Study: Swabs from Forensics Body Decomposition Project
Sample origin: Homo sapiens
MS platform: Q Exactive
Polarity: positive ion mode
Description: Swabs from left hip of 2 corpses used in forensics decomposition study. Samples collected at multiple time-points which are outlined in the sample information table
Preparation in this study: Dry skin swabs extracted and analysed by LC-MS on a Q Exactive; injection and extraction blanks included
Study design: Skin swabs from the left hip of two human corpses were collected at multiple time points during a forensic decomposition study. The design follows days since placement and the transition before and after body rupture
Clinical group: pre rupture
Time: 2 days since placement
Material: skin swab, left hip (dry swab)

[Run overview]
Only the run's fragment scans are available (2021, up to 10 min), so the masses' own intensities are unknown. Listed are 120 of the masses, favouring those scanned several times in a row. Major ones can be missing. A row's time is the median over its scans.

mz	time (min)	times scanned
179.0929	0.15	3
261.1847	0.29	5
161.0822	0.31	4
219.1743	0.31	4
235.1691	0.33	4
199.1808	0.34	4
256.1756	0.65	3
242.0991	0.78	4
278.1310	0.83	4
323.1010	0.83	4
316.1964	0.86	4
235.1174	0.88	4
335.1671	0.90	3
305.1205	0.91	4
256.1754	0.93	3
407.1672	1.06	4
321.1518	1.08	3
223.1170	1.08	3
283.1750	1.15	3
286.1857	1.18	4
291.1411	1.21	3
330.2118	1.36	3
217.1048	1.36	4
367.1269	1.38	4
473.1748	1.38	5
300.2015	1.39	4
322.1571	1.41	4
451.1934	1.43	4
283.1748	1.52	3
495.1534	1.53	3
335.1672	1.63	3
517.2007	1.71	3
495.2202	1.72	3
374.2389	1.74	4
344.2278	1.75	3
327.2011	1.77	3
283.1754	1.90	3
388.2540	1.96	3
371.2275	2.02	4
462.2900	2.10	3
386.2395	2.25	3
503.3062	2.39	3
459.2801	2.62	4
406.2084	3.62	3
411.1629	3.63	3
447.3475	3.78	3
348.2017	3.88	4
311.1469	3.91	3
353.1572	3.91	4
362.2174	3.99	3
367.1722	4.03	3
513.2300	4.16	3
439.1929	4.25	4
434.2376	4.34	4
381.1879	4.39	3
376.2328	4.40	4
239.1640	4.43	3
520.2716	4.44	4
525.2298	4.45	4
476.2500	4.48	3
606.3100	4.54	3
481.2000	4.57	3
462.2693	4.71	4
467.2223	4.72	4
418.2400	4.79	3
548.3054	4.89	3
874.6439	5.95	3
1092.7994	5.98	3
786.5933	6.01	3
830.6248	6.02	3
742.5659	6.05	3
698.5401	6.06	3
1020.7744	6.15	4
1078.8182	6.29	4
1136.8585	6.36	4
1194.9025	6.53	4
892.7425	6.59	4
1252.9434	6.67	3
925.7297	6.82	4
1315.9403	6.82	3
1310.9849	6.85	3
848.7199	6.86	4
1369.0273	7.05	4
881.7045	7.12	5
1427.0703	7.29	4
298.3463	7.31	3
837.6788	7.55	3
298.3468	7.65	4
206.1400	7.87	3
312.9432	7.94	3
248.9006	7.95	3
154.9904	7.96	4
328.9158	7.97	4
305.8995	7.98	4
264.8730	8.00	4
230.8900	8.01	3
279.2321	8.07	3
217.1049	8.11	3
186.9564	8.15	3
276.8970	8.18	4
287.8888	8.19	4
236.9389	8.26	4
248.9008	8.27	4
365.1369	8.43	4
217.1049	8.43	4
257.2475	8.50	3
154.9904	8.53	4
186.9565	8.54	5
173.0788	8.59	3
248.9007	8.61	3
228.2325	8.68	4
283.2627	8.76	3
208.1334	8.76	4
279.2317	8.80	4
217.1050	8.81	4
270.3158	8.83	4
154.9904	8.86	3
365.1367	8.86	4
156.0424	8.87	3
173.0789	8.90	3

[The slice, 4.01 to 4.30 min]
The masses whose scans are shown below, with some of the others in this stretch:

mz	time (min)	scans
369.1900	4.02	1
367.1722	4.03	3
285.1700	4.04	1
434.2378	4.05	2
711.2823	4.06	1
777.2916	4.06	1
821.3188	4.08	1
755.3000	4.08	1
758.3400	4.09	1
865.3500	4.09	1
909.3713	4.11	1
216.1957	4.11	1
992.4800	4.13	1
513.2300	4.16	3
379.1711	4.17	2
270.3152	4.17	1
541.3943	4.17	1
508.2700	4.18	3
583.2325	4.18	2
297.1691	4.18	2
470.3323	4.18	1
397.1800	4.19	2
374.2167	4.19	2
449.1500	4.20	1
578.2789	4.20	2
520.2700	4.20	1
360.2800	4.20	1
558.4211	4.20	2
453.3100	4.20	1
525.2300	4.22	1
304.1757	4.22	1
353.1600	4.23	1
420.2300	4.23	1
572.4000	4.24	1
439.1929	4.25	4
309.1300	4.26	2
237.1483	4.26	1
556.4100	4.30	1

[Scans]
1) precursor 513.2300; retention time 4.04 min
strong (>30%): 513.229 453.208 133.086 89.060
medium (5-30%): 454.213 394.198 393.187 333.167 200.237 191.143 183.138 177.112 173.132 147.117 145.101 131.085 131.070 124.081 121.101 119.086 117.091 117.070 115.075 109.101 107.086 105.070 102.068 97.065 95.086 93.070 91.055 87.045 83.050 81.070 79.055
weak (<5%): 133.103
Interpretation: Likely formula C23H38O11 ([M+Na]+, ion C23H38NaO11+).
Peak formulas, by exact mass: 79.055 C6H7+; 81.070 C6H9+; 83.050 C5H7O+; 87.045 C4H7O2+; 89.060 C4H9O2+; 91.055 C7H7+; 93.070 C7H9+; 95.086 C7H11+; 97.065 C6H9O+; 105.070 C8H9+; 107.086 C8H11+; 109.101 C8H13+; 115.075 C6H11O2+; 117.070 C9H9+; 117.091 C6H13O2+; 119.086 C9H11+; 121.101 C9H13+; 131.070 C6H11O3+; 131.085 C10H11+; 145.101 C11H13+; 147.117 C11H15+; 173.132 C13H17+; 183.138 C11H19O2+; 191.143 C13H19O+; 333.167 C17H26NaO5+; 393.187 C19H30NaO7+; 453.208 C21H34NaO9+ loss of C2H4O2; 513.229 precursor

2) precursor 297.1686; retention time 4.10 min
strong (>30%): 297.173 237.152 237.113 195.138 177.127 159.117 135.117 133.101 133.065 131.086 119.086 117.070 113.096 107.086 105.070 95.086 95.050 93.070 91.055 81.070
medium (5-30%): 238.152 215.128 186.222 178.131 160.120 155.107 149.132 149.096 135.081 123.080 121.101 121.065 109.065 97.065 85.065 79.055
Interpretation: Precursor loses C6H10O5 to 135.117. Formula candidates: C16H25O5+, score 0.53. Under C16H25O5+: assigned ions: 237.113 C13H17O4+, 215.128 C11H19O4+, 195.138 C12H19O2+, 177.127 C12H17O+, 159.117 C12H15+, 155.107 C9H15O2+, 149.132 C11H17+, 149.096 C10H13O+, 135.117 C10H15+, 135.081 C9H11O+, 133.065 C9H9O+, 131.086 C10H11+, 123.080 C8H11O+, 121.101 C9H13+, 121.065 C8H9O+, 119.086 C9H11+, 117.070 C9H9+, 113.096 C7H13O+, 109.065 C7H9O+, 107.086 C8H11+, 105.070 C8H9+, 97.065 C6H9O+, 95.086 C7H11+, 95.050 C6H7O+, 93.070 C7H9+, 91.055 C7H7+, 85.065 C5H9O+, 81.070 C6H9+, 79.055 C6H7+. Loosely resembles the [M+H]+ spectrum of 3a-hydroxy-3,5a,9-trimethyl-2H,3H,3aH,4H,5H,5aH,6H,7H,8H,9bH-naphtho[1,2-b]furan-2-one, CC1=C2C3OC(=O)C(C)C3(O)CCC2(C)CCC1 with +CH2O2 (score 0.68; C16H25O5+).

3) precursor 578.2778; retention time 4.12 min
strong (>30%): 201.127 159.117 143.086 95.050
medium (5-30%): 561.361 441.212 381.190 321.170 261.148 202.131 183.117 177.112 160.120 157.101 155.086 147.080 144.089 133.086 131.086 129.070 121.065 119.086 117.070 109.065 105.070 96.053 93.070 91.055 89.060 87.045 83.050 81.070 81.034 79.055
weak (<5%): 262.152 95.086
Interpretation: Likely formula C26H40O13 ([M+NH4]+, ion C26H44NO13+).
Peak formulas, by exact mass: 79.055 C6H7+; 81.034 C5H5O+; 81.070 C6H9+; 83.050 C5H7O+; 87.045 C4H7O2+; 89.060 C4H9O2+; 91.055 C7H7+; 93.070 C7H9+; 95.050 C6H7O+; 95.086 C7H11+; 105.070 C8H9+; 109.065 C7H9O+; 117.070 C9H9+; 119.086 C9H11+; 121.065 C8H9O+; 129.070 C10H9+; 131.086 C10H11+; 143.086 C11H11+; 147.080 C10H11O+; 155.086 C12H11+; 157.101 C12H13+; 159.117 C12H15+; 183.117 C14H15+; 201.127 C14H17O+; 261.148 C16H21O3+; 321.170 C18H25O5+; 381.190 C20H29O7+; 441.212 C22H33O9+

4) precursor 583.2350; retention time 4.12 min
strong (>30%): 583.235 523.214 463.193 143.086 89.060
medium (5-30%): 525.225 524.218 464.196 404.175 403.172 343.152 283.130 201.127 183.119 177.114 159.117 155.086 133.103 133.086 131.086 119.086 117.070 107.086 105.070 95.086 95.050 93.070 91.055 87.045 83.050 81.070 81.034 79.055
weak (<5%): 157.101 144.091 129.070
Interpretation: Appears at about the same time as scan 3, and the two masses fit one molecule, C26H40O13, as [M+NH4]+ there and [M+Na]+ here. So this ion is probably C26H40NaO13+.
Peak formulas, by exact mass: 79.055 C6H7+; 81.034 C5H5O+; 81.070 C6H9+; 83.050 C5H7O+; 87.045 C4H7O2+; 89.060 C4H9O2+; 91.055 C7H7+; 93.070 C7H9+; 95.050 C6H7O+; 95.086 C7H11+; 105.070 C8H9+; 107.086 C8H11+; 117.070 C9H9+; 119.086 C9H11+; 129.070 C10H9+; 131.086 C10H11+; 143.086 C11H11+; 155.086 C12H11+; 157.101 C12H13+; 159.117 C12H15+; 201.127 C14H17O+; 283.130 C16H20NaO3+; 343.152 C18H24NaO5+; 403.172 C20H28NaO7+; 463.193 C22H32NaO9+; 523.214 C24H36NaO11+ loss of C2H4O2; 583.235 precursor

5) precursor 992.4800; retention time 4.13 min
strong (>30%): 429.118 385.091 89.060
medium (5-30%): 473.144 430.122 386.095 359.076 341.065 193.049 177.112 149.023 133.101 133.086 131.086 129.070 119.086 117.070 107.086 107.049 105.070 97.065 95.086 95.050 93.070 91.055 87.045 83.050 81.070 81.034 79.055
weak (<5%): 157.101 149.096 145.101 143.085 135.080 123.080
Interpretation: Small ions: 131.086 C10H11+, 129.070 C10H9+, 119.086 C9H11+, 117.070 C9H9+, 107.086 C8H11+, 105.070 C8H9+, 95.086 C7H11+, 93.070 C7H9+, 91.055 C7H7+, 89.060 C4H9O2+, 87.045 C4H7O2+, 83.050 C5H7O+, 81.070 C6H9+, 81.034 C5H5O+, 79.055 C6H7+.

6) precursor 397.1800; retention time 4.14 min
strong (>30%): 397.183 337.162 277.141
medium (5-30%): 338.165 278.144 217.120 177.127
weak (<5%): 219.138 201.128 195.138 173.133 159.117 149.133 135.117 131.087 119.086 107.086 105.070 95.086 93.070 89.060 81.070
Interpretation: Small ions: 173.133 C13H17+, 159.117 C12H15+, 149.133 C11H17+, 135.117 C10H15+, 119.086 C9H11+, 93.070 C7H9+, 89.060 C4H9O2+, 81.070 C6H9+.

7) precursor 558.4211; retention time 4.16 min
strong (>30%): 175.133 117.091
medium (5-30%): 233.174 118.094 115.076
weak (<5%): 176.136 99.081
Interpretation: Tentatively PPG (9), CC(O)COC(C)COC(C)COC(C)COC(C)COC(C)COC(C)COC(C)COC(C)CO (C27H56O10, [M+NH4]+). Class: Organooxygen compounds.
Possible structures for C27H56O10 [M+NH4]+ (probability): PPG (9), CC(O)COC(C)COC(C)COC(C)COC(C)COC(C)COC(C)COC(C)COC(C)CO 0.67; not listed 0.33
Peak formulas, by exact mass: 99.081 C6H11O+; 115.076 C6H11O2+; 117.091 C6H13O2+; 175.133 C9H19O3+; 233.174 C12H25O4+

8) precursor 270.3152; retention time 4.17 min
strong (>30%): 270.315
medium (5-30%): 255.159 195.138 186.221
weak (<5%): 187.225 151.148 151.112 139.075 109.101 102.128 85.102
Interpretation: Ion formula C18H40N+; adduct and structure open.

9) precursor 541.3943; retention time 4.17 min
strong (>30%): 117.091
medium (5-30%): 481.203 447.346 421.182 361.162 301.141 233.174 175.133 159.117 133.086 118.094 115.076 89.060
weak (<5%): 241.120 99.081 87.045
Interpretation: Elutes with scan 7, and the two masses fit one molecule, C27H56O10, as [M+NH4]+ there and [M+H]+ here. Tentatively PPG (9), CC(O)COC(C)COC(C)COC(C)COC(C)COC(C)COC(C)COC(C)COC(C)CO (C27H56O10, [M+H]+).
Possible structures for C27H56O10 [M+H]+ (probability): PPG (9), CC(O)COC(C)COC(C)COC(C)COC(C)COC(C)COC(C)COC(C)COC(C)CO 0.64; not listed 0.36
Peak formulas, by exact mass: 87.045 C4H7O2+; 89.060 C4H9O2+; 99.081 C6H11O+; 115.076 C6H11O2+; 117.091 C6H13O2+; 159.117 C12H15+; 175.133 C9H19O3+; 233.174 C12H25O4+

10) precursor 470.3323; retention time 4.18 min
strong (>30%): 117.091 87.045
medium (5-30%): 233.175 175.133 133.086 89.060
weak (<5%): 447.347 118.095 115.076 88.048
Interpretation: Likely formula C22H44O9 ([M+NH4]+, ion C22H48NO9+).
Peak formulas, by exact mass: 87.045 C4H7O2+; 89.060 C4H9O2+; 115.076 C6H11O2+; 117.091 C6H13O2+; 175.133 C9H19O3+; 233.175 C12H25O4+

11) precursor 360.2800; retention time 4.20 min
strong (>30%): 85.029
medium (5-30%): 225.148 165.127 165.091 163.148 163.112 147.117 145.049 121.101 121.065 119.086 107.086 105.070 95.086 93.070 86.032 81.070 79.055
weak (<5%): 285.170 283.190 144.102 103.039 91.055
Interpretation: Small ions: 147.117 C11H15+, 121.101 C9H13+, 119.086 C9H11+, 107.086 C8H11+, 105.070 C8H9+, 95.086 C7H11+, 93.070 C7H9+, 85.029 C4H5O2+, 81.070 C6H9+, 79.055 C6H7+.

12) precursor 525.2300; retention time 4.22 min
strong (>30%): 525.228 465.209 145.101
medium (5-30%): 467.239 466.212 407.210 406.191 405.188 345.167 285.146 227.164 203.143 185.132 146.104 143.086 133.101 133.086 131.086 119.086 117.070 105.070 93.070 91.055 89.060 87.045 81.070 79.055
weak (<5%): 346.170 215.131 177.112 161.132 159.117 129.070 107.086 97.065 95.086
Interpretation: Likely formula C24H38O11 ([M+Na]+, ion C24H38NaO11+).
Peak formulas, by exact mass: 79.055 C6H7+; 81.070 C6H9+; 87.045 C4H7O2+; 89.060 C4H9O2+; 91.055 C7H7+; 93.070 C7H9+; 95.086 C7H11+; 97.065 C6H9O+; 105.070 C8H9+; 107.086 C8H11+; 117.070 C9H9+; 119.086 C9H11+; 129.070 C10H9+; 131.086 C10H11+; 143.086 C11H11+; 145.101 C11H13+; 159.117 C12H15+; 161.132 C12H17+; 185.132 C14H17+; 203.143 C14H19O+; 285.146 C16H22NaO3+; 345.167 C18H26NaO5+; 405.188 C20H30NaO7+; 465.209 C22H34NaO9+ loss of C2H4O2; 525.228 precursor

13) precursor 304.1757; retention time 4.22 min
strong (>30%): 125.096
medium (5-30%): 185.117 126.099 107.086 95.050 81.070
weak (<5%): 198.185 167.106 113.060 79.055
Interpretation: Likely formula C14H22O6 ([M+NH4]+, ion C14H26NO6+).
Peak formulas, by exact mass: 79.055 C6H7+; 81.070 C6H9+; 95.050 C6H7O+; 107.086 C8H11+; 113.060 C6H9O2+; 125.096 C8H13O+; 167.106 C10H15O2+; 185.117 C10H17O3+; 198.185 C12H24NO+

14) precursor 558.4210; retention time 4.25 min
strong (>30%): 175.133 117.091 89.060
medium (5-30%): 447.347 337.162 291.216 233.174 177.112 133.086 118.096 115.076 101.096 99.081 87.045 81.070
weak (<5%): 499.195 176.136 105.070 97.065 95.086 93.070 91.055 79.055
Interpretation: Likely formula C27H56O10 ([M+NH4]+, ion C27H60NO10+).
Peak formulas, by exact mass: 79.055 C6H7+; 81.070 C6H9+; 87.045 C4H7O2+; 89.060 C4H9O2+; 91.055 C7H7+; 93.070 C7H9+; 95.086 C7H11+; 97.065 C6H9O+; 99.081 C6H11O+; 101.096 C6H13O+; 105.070 C8H9+; 115.076 C6H11O2+; 117.091 C6H13O2+; 175.133 C9H19O3+; 233.174 C12H25O4+; 291.216 C15H31O5+

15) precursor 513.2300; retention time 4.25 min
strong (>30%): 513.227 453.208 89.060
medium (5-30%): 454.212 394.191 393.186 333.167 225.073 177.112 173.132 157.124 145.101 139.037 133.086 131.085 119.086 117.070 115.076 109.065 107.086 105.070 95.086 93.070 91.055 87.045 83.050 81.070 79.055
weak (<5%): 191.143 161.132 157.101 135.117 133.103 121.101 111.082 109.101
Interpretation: Precursor loses C2H4O2 to 453.208, C6H12O6 to 333.167. Small ions: 173.132 C13H17+, 157.101 C12H13+, 145.101 C11H13+, 135.117 C10H15+, 131.085 C10H11+, 121.101 C9H13+, 119.086 C9H11+, 117.070 C9H9+, 109.101 C8H13+, 107.086 C8H11+, 105.070 C8H9+, 95.086 C7H11+, 93.070 C7H9+, 91.055 C7H7+, 89.060 C4H9O2+, 87.045 C4H7O2+, 81.070 C6H9+, 79.055 C6H7+. Formula candidates: C23H38NaO11+, score 0.17.

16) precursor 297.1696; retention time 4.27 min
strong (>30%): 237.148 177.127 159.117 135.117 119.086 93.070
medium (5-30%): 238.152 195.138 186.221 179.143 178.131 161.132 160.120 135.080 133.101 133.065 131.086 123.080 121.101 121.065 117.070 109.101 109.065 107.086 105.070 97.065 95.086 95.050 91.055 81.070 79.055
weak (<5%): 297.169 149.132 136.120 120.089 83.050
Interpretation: Precursor loses C2H4O2 to 237.148, C6H10O5 to 135.117. Formula candidates: C16H25O5+, score 0.74. Under C16H25O5+: fragments: 237.148 C14H21O3+, 195.138 C12H19O2+, 179.143 C12H19O+, 177.127 C12H17O+, 161.132 C12H17+, 159.117 C12H15+, 149.132 C11H17+, 135.117 C10H15+, 135.080 C9H11O+, 133.065 C9H9O+, 131.086 C10H11+, 123.080 C8H11O+, 121.101 C9H13+, 121.065 C8H9O+, 119.086 C9H11+, 117.070 C9H9+, 109.101 C8H13+, 109.065 C7H9O+, 107.086 C8H11+, 105.070 C8H9+, 97.065 C6H9O+, 95.086 C7H11+, 95.050 C6H7O+, 93.070 C7H9+, 91.055 C7H7+, 83.050 C5H7O+, 81.070 C6H9+, 79.055 C6H7+.

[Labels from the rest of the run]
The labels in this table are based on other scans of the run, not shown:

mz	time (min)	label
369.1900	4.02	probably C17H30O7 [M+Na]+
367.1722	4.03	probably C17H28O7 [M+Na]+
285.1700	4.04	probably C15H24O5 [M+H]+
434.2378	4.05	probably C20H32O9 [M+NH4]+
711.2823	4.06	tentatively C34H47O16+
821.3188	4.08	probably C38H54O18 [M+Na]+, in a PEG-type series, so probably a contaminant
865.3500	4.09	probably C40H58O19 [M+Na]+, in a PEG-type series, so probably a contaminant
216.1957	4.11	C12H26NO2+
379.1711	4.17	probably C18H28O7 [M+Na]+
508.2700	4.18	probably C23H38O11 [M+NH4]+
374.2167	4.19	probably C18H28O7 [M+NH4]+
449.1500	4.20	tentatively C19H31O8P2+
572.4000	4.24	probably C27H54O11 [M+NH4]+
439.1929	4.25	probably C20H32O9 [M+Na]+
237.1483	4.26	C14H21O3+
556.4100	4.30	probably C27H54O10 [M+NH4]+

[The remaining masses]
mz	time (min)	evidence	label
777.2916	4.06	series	probably a PEG-type polymer or detergent, one of a series 44.026 Da apart in neutral mass
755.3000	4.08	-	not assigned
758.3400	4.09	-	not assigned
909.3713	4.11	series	probably a PEG-type polymer or detergent, one of a series 44.026 Da apart in neutral mass
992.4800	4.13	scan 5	not assigned
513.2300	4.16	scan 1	probably C23H38O11 [M+Na]+
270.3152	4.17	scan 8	probably C18H40N+
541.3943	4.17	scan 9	tentatively PPG (9), C27H56O10 [M+H]+, usually a lab contaminant
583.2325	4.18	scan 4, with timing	probably [M+Na]+ of the molecule that gives 578.2789 (C26H40O13)
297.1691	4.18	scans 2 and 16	not assigned
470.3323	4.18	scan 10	probably C22H44O9 [M+NH4]+
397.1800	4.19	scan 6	not assigned
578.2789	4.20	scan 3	probably C26H40O13 [M+NH4]+
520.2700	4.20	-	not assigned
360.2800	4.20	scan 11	not assigned
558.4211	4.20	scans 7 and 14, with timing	probably [M+NH4]+ of the molecule that gives 541.3943 (tentatively PPG (9)), usually a lab contaminant
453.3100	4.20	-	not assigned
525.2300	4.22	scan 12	probably C24H38O11 [M+Na]+
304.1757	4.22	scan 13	probably C14H22O6 [M+NH4]+
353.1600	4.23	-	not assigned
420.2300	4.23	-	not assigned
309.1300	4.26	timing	probably [M+Na]+ of the molecule that gives 304.1757 (C14H22O6)

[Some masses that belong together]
- At 4.17 min, 2 masses probably come from one molecule, tentatively PPG (9) (C27H56O10), usually a lab contaminant: 541.3943 [M+H]+ and 558.4211 [M+NH4]+.
- At 4.20 min, 2 masses probably come from one molecule, C26H40O13: 578.2789 [M+NH4]+ and 583.2325 [M+Na]+.
- At 4.22 min, 2 masses probably come from one molecule, C14H22O6: 304.1757 [M+NH4]+ and 309.1300 [M+Na]+.